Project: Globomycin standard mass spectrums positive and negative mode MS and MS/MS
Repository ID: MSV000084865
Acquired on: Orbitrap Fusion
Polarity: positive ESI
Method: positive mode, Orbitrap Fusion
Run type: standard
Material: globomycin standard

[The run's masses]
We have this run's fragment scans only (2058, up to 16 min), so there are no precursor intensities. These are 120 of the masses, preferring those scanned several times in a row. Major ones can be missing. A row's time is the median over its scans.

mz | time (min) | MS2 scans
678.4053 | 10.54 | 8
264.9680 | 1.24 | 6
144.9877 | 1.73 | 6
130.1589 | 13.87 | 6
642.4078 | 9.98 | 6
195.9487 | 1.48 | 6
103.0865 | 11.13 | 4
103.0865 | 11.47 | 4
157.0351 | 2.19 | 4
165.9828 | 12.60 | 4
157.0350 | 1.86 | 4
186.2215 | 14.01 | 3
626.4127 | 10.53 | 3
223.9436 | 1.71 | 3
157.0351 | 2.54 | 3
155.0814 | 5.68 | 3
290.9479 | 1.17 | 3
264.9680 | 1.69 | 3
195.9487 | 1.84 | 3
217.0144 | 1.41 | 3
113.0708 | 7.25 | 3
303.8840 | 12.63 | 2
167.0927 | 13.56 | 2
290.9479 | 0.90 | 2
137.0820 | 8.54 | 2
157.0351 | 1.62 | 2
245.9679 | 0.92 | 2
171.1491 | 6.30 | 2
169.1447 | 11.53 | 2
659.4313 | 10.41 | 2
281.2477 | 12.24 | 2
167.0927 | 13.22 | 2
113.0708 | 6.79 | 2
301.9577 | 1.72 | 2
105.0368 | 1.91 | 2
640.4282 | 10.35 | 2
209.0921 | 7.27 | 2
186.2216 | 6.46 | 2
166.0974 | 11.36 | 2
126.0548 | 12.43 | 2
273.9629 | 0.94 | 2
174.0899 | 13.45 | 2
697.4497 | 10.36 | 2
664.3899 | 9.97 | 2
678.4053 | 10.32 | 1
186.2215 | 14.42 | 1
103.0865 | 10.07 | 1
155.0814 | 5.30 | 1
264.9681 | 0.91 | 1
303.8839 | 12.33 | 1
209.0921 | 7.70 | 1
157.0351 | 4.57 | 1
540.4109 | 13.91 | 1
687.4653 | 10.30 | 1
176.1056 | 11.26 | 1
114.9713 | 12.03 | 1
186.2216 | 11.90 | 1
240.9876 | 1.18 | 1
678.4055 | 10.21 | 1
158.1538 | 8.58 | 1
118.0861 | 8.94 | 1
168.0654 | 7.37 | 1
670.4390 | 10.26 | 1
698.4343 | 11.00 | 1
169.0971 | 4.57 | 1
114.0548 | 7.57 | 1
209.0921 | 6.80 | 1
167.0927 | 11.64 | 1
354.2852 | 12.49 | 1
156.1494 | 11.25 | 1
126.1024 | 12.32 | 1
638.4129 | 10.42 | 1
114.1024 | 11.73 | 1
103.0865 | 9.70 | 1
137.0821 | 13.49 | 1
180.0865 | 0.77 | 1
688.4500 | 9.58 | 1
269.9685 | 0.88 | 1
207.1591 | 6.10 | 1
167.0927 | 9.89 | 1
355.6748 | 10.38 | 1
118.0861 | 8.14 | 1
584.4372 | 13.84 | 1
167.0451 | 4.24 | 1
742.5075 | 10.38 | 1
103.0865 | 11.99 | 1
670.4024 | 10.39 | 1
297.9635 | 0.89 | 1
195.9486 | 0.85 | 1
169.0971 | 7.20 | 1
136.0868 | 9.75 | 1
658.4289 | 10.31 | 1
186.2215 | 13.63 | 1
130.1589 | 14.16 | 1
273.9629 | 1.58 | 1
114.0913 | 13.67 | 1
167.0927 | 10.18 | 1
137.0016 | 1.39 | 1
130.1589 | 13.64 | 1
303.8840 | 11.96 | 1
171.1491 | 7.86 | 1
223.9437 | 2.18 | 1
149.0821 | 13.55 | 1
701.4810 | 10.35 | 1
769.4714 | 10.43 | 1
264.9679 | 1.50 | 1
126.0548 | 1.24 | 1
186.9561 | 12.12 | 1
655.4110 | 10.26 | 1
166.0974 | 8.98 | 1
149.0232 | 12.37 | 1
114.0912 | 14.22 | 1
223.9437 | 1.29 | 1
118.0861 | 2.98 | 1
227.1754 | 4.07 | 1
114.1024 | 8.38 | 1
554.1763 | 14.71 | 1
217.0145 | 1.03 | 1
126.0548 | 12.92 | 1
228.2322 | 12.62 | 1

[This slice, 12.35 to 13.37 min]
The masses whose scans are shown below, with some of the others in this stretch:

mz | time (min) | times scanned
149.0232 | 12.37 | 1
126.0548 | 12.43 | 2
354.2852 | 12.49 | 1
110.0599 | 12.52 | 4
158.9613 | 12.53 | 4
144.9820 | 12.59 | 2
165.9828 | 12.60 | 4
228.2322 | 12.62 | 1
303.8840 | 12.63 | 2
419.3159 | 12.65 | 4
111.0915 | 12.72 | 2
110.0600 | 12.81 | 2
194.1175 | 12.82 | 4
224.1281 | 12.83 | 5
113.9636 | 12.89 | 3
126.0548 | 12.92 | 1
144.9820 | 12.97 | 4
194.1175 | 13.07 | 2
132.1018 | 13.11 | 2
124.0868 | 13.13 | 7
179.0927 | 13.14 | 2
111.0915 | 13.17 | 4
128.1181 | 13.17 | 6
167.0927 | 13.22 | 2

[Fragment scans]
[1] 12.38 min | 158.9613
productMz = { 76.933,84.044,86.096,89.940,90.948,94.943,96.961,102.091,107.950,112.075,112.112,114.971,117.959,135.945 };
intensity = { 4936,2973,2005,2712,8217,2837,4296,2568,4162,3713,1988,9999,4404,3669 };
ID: Likely iron adduct ion: FeC3H5NO3+.

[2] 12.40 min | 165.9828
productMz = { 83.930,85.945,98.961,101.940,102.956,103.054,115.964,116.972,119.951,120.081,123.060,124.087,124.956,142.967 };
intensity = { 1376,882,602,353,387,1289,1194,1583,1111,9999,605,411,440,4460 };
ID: Likely chromium adduct ion: CrC4H6N2O2+.

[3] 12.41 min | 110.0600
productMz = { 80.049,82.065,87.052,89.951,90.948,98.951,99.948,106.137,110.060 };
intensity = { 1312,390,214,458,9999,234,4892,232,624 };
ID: Neutral losses: CH2O to 80.049. Likely formula C6H7NO ([M+H]+, ion C6H8NO+). Some main peaks are unassigned, so the spectrum may be mixed.

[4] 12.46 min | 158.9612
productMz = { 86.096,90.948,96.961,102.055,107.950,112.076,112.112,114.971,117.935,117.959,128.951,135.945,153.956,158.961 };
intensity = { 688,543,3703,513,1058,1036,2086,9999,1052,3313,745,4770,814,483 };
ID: Likely inorganic or metal-containing ion.

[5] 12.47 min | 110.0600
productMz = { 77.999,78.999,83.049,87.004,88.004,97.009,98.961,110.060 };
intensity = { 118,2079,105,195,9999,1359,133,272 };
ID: Best ion formula, uncertain: C6H8NO+. Some main peaks are unassigned, so the spectrum may be mixed.

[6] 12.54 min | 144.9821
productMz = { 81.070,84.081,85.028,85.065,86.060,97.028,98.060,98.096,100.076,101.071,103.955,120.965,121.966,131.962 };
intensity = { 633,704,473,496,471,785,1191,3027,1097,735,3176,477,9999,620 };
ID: No confident match or formula.

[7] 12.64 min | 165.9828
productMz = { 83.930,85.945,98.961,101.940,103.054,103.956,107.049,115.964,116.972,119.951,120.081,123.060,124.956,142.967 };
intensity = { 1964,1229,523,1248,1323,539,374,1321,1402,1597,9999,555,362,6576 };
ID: Likely chromium adduct ion: CrC4H6N2O2+.

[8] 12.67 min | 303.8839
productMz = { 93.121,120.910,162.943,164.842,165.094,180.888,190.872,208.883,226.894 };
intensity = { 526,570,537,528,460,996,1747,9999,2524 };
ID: Likely inorganic or metal-containing ion.

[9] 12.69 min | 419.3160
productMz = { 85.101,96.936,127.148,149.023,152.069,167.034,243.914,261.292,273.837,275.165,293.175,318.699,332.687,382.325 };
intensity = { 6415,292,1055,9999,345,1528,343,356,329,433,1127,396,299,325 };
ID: [M+H]+ of C26H42O4; probably Diisononyl phthalate, CC(C)CCCCCCOC(=O)c1ccccc1C(=O)OCCCCCCC(C)C or a near isomer. Likely class: Benzene and substituted derivatives.
Candidates for C26H42O4 [M+H]+, with the chance of each:
Diisononyl phthalate, CC(C)CCCCCCOC(=O)c1ccccc1C(=O)OCCCCCCC(C)C (36%)
Bis(3,5,5-trimethylhexyl) phthalate, CC(CCOC(=O)c1ccccc1C(=O)OCCC(C)CC(C)(C)C)CC(C)(C)C (8%)
other (56%)

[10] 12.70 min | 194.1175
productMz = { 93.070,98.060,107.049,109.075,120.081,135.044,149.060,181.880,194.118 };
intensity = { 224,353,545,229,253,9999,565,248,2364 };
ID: Fragment formulas: 149.060 C9H9O2+, 135.044 C8H7O2+, 107.049 C7H7O+. The ion is C11H16NO2+.

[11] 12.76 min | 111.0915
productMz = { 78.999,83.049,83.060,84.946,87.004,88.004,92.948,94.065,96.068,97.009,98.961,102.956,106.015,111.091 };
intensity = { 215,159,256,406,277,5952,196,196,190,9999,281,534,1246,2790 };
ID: Best ion formula, uncertain: C6H11N2+. This scan alone may not settle the call. Some main peaks are unassigned, so the spectrum may be mixed.

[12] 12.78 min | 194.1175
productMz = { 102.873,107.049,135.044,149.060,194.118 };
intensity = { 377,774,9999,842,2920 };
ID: The ion is C11H16NO2+.

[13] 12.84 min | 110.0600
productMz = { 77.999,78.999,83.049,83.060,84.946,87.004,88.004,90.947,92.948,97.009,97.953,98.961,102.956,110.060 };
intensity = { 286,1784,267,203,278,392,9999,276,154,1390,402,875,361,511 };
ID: Best ion formula, uncertain: C6H8NO+. Some main peaks are unassigned, so the spectrum may be mixed.

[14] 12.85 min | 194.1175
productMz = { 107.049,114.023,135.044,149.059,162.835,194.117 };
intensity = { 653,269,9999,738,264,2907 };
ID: The ion is C11H16NO2+.

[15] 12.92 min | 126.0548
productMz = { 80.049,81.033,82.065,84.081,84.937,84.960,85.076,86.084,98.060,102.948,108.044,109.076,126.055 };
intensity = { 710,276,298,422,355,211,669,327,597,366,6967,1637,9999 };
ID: Likely formula C6H7NO2 ([M+H]+, ion C6H8NO2+).
Candidates for C6H7NO2 [M+H]+, with the chance of each:
4-Aminocatechol, Nc1ccc(O)c(O)c1 (8%)
4-iminocyclohexa-1,5-diene-1,3-diol, N=C1C=CC(O)=CC1O (4%)
other (88%)

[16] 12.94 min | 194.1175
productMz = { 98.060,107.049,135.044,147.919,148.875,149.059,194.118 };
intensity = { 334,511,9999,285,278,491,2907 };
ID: The ion is C11H16NO2+.

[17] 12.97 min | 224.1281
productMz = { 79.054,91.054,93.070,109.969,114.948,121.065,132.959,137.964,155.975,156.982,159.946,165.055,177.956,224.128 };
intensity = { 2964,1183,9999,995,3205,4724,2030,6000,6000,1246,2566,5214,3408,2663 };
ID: Neutral losses: C3H9N to 165.055. Best ion formula, uncertain: C12H18NO3+.

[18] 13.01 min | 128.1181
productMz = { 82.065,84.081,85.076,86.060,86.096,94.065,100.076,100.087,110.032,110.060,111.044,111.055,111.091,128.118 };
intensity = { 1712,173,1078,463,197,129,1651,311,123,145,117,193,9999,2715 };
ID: Likely formula C6H13N3 ([M+H]+, ion C6H14N3+).

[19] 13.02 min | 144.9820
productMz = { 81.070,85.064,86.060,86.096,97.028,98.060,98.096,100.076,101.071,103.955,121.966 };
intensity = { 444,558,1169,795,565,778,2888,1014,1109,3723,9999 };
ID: No annotation.

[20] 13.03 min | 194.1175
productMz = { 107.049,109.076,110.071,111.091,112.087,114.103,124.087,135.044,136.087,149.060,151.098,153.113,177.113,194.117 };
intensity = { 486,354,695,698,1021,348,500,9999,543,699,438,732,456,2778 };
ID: The ion is C11H16NO2+.

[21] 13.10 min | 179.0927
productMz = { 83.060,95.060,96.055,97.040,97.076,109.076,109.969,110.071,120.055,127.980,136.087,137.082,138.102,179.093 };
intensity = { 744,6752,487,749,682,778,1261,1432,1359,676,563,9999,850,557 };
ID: The ion is C8H11N4O+.

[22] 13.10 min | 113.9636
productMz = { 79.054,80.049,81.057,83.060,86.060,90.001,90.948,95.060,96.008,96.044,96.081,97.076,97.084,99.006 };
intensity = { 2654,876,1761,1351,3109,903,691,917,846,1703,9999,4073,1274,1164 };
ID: No annotation.

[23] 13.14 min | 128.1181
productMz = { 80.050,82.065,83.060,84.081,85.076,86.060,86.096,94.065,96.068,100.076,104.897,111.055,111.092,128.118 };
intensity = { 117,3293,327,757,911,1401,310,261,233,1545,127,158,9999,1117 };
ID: Likely formula C6H13N3 ([M+H]+, ion C6H14N3+).

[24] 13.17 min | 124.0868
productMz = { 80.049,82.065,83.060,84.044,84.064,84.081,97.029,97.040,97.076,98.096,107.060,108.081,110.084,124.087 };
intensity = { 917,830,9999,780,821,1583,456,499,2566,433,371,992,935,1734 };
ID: The ion is C6H10N3+.

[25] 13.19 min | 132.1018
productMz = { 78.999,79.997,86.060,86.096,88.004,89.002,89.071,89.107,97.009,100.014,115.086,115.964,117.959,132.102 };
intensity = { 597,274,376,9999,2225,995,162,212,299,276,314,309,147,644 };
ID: Likely formula C6H13NO2 ([M+H]+, ion C6H14NO2+). Likely class: Carboxylic acids and derivatives.
Candidates for C6H13NO2 [M+H]+, with the chance of each:
Leucine, CC(C)CC(N)C(=O)O (7%)
Isoleucine, CCC(C)C(N)C(=O)O (6%)
Norleucine, CCCCC(N)C(=O)O (4%)
other (83%)

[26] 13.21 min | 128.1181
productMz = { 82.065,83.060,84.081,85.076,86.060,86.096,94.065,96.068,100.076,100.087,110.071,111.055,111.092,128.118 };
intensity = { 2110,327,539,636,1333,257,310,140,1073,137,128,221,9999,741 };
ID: Likely formula C6H13N3 ([M+H]+, ion C6H14N3+).

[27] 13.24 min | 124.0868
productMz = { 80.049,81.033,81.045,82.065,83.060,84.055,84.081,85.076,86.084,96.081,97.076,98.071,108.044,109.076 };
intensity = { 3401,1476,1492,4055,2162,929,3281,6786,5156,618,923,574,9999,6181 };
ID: The ion is C6H10N3+.

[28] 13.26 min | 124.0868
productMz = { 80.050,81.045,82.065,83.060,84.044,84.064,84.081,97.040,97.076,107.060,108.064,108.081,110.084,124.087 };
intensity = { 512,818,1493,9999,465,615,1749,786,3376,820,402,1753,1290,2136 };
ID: The ion is C6H10N3+.

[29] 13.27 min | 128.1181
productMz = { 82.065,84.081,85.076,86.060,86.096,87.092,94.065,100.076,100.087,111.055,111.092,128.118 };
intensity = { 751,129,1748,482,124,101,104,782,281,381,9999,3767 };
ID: Likely formula C6H13N3 ([M+H]+, ion C6H14N3+).

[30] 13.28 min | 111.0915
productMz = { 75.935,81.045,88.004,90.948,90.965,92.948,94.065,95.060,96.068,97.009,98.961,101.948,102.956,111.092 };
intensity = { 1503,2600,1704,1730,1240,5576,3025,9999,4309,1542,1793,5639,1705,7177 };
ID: Neutral losses: NH3 to 94.065. The ion is C6H11N2+.

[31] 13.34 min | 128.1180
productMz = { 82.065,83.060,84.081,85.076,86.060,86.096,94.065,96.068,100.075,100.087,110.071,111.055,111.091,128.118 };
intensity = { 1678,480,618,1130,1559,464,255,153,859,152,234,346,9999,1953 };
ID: Likely formula C6H13N3 ([M+H]+, ion C6H14N3+).

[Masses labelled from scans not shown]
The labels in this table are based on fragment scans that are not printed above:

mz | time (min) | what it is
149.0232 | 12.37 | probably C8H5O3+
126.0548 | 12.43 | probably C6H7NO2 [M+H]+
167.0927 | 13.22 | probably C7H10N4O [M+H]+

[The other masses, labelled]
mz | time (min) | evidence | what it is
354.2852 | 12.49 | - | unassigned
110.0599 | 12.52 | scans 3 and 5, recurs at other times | probably C6H7NO [M+H]+ (the spectrum may be mixed) (perhaps background, or a peak's tail)
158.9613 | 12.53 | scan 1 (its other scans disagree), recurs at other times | probably an iron adduct ion (perhaps background, or a peak's tail)
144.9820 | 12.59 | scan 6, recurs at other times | unassigned (perhaps background, or a peak's tail)
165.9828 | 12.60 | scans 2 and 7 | probably a chromium adduct ion
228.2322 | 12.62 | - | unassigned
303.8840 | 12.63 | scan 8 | probably an inorganic or metal-containing ion
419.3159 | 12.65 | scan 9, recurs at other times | likely Diisononyl phthalate or an isomer, C26H42O4 [M+H]+, usually a lab contaminant (perhaps background, or a peak's tail)
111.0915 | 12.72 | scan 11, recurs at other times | tentatively C6H11N2+ (the spectrum may be mixed) (perhaps background, or a peak's tail)
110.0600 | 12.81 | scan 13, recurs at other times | tentatively C6H8NO+ (the spectrum may be mixed) (perhaps background, or a peak's tail)
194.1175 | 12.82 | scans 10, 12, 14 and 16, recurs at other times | C11H16NO2+ (perhaps background, or a peak's tail)
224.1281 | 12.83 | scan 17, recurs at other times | tentatively C12H18NO3+ (perhaps background, or a peak's tail)
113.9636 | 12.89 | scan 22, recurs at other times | unassigned (perhaps background, or a peak's tail)
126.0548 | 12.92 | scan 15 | probably C6H7NO2 [M+H]+
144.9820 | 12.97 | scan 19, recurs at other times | unassigned (perhaps background, or a peak's tail)
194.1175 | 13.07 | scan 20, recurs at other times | C11H16NO2+ (perhaps background, or a peak's tail)
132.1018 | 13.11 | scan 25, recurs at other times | probably C6H13NO2 [M+H]+ (perhaps background, or a peak's tail)
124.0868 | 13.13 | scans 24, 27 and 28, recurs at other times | C6H10N3+ (perhaps background, or a peak's tail)
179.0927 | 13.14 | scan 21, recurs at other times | C8H11N4O+ (perhaps background, or a peak's tail)
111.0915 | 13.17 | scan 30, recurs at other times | probably C6H11N2+ (perhaps background, or a peak's tail)
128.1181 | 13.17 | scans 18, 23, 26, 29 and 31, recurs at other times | probably C6H13N3 [M+H]+ (perhaps background, or a peak's tail)